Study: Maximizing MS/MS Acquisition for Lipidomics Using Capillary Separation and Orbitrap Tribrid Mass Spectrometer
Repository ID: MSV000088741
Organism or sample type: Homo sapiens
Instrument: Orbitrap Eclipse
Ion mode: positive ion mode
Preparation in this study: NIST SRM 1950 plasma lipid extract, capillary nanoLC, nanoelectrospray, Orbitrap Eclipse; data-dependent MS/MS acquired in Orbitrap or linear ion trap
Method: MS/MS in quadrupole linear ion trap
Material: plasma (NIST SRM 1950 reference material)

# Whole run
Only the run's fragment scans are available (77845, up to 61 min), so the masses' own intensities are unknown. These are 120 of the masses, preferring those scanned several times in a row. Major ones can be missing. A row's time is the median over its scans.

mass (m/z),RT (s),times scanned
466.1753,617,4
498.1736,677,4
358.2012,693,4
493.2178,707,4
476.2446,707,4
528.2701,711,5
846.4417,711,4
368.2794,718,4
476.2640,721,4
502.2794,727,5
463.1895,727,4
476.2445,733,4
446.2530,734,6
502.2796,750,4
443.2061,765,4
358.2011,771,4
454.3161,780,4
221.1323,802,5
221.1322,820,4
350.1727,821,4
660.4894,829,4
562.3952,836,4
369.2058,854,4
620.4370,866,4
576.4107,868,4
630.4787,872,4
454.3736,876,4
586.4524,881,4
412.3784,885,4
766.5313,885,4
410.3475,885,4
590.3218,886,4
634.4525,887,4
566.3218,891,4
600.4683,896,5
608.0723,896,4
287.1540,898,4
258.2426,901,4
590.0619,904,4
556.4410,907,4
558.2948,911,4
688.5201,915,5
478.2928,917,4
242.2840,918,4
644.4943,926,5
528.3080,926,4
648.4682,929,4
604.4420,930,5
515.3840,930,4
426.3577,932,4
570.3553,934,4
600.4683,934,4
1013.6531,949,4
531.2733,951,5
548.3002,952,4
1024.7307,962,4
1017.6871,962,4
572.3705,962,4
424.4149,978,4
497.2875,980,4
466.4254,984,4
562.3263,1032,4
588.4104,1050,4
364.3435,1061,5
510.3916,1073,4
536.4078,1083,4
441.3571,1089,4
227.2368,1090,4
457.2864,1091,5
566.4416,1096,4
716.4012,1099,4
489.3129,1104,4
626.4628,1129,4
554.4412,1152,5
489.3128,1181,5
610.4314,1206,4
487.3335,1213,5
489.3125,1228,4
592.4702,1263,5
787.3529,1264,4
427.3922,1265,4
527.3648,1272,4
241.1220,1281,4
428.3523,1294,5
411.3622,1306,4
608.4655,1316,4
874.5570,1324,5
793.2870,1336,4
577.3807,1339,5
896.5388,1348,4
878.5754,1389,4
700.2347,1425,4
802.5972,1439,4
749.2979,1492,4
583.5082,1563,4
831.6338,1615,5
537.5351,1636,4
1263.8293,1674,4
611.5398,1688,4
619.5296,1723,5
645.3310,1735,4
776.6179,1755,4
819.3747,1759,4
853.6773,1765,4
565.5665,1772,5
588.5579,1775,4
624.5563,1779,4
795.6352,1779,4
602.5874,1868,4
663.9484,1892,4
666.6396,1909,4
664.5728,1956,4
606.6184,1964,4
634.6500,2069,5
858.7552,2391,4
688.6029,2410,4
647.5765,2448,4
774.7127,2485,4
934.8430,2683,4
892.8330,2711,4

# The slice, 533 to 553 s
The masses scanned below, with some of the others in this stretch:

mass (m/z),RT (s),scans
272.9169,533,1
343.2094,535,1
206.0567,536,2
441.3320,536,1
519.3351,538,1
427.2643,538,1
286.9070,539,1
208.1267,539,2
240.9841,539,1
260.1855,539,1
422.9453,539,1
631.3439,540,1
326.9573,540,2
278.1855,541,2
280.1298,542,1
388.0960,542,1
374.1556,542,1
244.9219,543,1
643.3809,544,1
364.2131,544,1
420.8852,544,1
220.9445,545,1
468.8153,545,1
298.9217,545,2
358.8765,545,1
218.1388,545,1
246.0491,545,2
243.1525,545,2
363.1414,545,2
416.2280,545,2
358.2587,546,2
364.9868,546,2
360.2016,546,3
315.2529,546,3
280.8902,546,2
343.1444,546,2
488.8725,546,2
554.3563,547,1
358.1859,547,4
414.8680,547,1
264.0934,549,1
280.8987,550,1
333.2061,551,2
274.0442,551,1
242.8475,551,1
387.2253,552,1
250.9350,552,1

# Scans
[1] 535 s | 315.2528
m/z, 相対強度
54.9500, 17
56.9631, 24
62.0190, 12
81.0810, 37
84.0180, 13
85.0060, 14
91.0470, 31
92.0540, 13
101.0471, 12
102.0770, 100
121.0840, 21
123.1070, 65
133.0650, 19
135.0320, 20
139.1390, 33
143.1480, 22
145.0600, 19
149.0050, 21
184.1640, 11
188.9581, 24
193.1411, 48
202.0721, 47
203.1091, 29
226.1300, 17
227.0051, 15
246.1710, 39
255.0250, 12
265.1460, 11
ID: Ion formula probably C18H35O4+. Much of the strong signal is not assigned to this ion.

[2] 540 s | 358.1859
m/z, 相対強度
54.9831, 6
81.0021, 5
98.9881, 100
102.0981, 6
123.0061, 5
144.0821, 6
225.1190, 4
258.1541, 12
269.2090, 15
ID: Ion formula C17H28NO7+; adduct and structure open. This scan alone may not settle the call. Much of the strong signal is not assigned to this ion.

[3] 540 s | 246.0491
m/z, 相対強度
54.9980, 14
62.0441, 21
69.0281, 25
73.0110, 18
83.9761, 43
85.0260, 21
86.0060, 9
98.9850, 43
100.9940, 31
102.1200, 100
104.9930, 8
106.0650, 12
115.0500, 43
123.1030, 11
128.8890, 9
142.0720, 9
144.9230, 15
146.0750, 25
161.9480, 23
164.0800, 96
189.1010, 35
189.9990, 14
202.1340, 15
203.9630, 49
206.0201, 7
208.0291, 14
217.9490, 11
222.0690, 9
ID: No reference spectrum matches. No formula scored well.

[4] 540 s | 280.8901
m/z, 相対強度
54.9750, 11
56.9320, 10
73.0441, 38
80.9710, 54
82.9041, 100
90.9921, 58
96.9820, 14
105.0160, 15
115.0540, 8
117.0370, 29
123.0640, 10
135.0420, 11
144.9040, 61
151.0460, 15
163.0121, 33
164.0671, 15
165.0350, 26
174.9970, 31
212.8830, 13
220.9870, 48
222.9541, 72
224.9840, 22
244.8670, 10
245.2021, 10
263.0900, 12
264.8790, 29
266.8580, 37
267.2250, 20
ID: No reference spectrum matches. No formula scored well.

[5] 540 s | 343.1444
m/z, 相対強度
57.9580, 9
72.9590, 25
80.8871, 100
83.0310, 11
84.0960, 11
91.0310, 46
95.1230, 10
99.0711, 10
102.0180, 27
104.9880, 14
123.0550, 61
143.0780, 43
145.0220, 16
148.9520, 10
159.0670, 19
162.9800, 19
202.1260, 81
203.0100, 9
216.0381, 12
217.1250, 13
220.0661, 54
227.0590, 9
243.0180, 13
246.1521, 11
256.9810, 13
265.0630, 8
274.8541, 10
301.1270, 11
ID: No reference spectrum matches. No formula scored well.

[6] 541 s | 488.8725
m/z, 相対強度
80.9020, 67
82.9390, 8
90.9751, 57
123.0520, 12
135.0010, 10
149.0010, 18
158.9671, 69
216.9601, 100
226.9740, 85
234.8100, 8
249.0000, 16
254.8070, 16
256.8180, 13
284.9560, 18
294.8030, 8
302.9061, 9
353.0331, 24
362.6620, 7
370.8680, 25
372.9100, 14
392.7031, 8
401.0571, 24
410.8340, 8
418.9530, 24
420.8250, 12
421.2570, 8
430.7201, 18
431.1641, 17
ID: Reads as inorganic or metal-containing ion. (p = 0.65)

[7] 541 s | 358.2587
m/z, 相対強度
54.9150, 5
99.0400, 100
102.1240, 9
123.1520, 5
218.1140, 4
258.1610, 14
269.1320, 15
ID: Ion formula probably C19H36NO5+. This scan alone may not settle the call. Much of the strong signal is not assigned to this ion.

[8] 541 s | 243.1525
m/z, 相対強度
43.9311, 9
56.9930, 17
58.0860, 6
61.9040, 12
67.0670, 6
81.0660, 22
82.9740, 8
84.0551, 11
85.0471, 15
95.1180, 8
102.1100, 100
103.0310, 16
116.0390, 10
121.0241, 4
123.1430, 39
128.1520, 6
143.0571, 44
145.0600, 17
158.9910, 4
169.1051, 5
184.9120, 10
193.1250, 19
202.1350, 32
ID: Ion formula probably C12H23N2OS+. This scan alone may not settle the call. Much of the strong signal is not assigned to this ion.

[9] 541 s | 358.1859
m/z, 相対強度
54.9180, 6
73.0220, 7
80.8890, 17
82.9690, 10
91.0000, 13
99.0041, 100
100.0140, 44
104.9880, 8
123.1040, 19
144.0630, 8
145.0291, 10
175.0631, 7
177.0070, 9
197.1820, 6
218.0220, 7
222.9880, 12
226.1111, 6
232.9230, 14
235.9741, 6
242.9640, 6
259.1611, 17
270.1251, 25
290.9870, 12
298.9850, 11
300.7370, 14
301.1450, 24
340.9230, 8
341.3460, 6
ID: Ion formula probably C17H28NO7+. Much of the strong signal is not assigned to this ion.

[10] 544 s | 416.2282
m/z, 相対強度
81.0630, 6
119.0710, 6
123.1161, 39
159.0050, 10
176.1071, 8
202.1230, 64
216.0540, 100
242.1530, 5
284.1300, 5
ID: C20H34NO8+; most likely C20H33NO8 as [M+H]+. No structure assigned. This scan alone may not settle the call. (p = 0.89).
Assigned peaks:
  202.1230: C13H16NO+
  176.1071: C11H14NO+
  123.1161: C9H15+

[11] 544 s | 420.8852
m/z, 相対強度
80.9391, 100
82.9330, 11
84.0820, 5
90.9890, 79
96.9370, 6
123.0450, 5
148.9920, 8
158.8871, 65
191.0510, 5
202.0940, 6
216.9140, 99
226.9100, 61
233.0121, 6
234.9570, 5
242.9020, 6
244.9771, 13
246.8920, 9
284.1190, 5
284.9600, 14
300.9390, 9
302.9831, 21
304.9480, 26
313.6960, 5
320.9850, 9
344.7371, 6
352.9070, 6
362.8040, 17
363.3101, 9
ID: Reads as inorganic or metal-containing ion. (p = 0.65)

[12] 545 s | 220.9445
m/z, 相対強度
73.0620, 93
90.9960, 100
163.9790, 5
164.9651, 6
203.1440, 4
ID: Reads as siloxane background ion. This scan alone may not settle the call. (p = 0.93)

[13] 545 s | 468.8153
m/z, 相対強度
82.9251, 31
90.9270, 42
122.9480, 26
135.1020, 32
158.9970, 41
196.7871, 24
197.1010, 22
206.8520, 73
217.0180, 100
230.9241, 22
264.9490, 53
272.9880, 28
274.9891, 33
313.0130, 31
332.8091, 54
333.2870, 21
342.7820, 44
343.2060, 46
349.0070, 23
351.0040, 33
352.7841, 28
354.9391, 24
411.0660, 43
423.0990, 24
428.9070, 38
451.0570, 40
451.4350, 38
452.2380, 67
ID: Reads as inorganic or metal-containing ion. This scan alone may not settle the call. (p = 0.77)

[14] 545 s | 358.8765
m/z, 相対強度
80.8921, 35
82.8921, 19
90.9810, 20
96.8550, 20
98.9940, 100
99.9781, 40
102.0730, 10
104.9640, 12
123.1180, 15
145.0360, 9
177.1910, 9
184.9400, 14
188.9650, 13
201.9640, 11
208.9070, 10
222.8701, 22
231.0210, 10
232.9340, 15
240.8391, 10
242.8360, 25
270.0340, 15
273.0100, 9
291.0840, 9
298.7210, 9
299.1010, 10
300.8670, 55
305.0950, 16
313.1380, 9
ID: Reads as inorganic or metal-containing ion. (p = 0.65)

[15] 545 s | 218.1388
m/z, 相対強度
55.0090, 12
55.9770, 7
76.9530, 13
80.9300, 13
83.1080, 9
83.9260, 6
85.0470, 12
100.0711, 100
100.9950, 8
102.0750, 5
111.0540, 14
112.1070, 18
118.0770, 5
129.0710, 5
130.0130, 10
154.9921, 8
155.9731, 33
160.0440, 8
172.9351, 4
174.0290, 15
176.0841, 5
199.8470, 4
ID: Ion formula probably C10H20NO4+. Much of the strong signal is not assigned to this ion.

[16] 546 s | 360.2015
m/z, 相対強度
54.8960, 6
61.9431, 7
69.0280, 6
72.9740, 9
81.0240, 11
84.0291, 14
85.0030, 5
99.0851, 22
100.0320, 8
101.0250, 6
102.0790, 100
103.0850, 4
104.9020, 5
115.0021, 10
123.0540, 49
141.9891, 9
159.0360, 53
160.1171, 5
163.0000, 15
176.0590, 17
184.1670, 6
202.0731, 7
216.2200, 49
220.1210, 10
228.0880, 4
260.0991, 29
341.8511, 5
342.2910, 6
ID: Ion formula C17H30NO7+; adduct and structure open. This scan alone may not settle the call. Much of the strong signal is not assigned to this ion.

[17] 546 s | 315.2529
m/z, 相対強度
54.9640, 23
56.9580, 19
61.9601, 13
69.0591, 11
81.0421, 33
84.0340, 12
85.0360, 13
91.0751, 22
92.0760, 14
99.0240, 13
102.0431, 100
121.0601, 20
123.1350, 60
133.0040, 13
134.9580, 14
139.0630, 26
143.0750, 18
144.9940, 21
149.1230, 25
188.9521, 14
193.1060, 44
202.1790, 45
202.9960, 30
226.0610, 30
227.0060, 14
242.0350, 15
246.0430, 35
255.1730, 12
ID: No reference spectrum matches. No formula scored well.

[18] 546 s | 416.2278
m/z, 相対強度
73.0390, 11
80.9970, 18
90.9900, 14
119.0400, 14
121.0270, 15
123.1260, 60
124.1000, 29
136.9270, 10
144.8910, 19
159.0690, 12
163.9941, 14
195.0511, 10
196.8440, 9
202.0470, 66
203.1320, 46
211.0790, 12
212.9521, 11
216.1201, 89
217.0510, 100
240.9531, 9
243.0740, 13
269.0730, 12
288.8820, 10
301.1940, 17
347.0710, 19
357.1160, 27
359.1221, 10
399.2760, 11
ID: Ion formula C20H34NO8+; adduct and structure open. This scan alone may not settle the call. Much of the strong signal is not assigned to this ion.

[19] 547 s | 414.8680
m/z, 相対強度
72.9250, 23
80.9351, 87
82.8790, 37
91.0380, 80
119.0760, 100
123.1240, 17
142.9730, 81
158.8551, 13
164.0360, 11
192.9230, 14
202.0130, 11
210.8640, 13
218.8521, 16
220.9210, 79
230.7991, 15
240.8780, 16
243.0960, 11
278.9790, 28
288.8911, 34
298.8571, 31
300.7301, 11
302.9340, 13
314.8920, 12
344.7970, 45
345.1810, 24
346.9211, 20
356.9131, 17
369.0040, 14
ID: Reads as inorganic or metal-containing ion. (p = 0.65)

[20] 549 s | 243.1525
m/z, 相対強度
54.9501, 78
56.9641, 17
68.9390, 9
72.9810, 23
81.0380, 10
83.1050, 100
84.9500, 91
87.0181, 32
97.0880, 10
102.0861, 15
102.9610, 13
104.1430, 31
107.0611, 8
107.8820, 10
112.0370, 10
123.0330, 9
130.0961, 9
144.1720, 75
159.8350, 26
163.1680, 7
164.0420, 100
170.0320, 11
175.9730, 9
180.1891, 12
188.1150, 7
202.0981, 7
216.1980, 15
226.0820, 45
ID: Ion formula probably C12H23N2OS+. This scan alone may not settle the call. Much of the strong signal is not assigned to this ion.

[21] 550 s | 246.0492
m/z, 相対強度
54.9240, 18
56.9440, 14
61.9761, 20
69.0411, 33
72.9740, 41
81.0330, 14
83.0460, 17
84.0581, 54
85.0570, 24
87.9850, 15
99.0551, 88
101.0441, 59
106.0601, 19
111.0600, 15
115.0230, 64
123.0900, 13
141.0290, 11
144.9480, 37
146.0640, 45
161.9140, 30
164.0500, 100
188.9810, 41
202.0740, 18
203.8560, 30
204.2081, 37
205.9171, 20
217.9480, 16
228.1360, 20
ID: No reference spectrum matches. No formula scored well.

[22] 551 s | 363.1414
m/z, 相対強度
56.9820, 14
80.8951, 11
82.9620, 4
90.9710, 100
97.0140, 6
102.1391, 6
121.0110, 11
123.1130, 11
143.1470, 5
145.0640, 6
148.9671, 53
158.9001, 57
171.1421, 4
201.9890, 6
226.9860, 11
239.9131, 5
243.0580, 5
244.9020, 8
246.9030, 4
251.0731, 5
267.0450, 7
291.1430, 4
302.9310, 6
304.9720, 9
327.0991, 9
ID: Ion formula probably C17H24NaO7+. Another ion of the same compound would help confirm this. Much of the strong signal is not assigned to this ion.

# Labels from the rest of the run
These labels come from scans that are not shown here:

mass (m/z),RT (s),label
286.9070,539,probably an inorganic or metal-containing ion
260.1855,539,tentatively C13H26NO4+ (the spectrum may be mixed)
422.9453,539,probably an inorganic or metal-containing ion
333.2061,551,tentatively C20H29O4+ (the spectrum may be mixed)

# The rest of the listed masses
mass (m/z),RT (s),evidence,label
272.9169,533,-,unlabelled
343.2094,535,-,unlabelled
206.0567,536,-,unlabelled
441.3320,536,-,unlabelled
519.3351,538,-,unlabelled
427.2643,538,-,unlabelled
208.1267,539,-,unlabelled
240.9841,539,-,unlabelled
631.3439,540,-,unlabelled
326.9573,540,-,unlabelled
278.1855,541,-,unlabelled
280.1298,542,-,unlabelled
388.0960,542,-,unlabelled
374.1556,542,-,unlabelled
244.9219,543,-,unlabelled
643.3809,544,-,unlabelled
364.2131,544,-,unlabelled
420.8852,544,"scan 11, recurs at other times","probably an inorganic or metal-containing ion (perhaps background, or a peak's tail)"
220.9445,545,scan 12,probably a siloxane background ion
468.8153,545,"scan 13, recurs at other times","probably an inorganic or metal-containing ion (perhaps background, or a peak's tail)"
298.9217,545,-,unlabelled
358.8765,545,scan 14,probably an inorganic or metal-containing ion
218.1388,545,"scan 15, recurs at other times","tentatively C10H20NO4+ (the spectrum may be mixed) (perhaps background, or a peak's tail)"
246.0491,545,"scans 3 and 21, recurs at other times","unlabelled (perhaps background, or a peak's tail)"
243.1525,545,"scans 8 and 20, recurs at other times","tentatively C12H23N2OS+ (the spectrum may be mixed) (perhaps background, or a peak's tail)"
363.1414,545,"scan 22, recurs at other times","tentatively C17H24NaO7+ (the spectrum may be mixed) (perhaps background, or a peak's tail)"
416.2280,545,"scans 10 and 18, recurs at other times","probably C20H33NO8 [M+H]+ (perhaps background, or a peak's tail)"
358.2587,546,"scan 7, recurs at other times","tentatively C19H36NO5+ (the spectrum may be mixed) (perhaps background, or a peak's tail)"
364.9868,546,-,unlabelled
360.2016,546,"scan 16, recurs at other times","probably C17H30NO7+ (the spectrum may be mixed) (perhaps background, or a peak's tail)"
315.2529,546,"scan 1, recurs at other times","tentatively C18H35O4+ (the spectrum may be mixed) (perhaps background, or a peak's tail)"
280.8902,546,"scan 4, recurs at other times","unlabelled (perhaps background, or a peak's tail)"
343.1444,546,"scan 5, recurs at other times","unlabelled (perhaps background, or a peak's tail)"
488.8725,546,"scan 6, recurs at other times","probably an inorganic or metal-containing ion (perhaps background, or a peak's tail)"
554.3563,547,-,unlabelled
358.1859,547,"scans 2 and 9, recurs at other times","probably C17H28NO7+ (the spectrum may be mixed) (perhaps background, or a peak's tail)"
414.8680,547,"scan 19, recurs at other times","probably an inorganic or metal-containing ion (perhaps background, or a peak's tail)"
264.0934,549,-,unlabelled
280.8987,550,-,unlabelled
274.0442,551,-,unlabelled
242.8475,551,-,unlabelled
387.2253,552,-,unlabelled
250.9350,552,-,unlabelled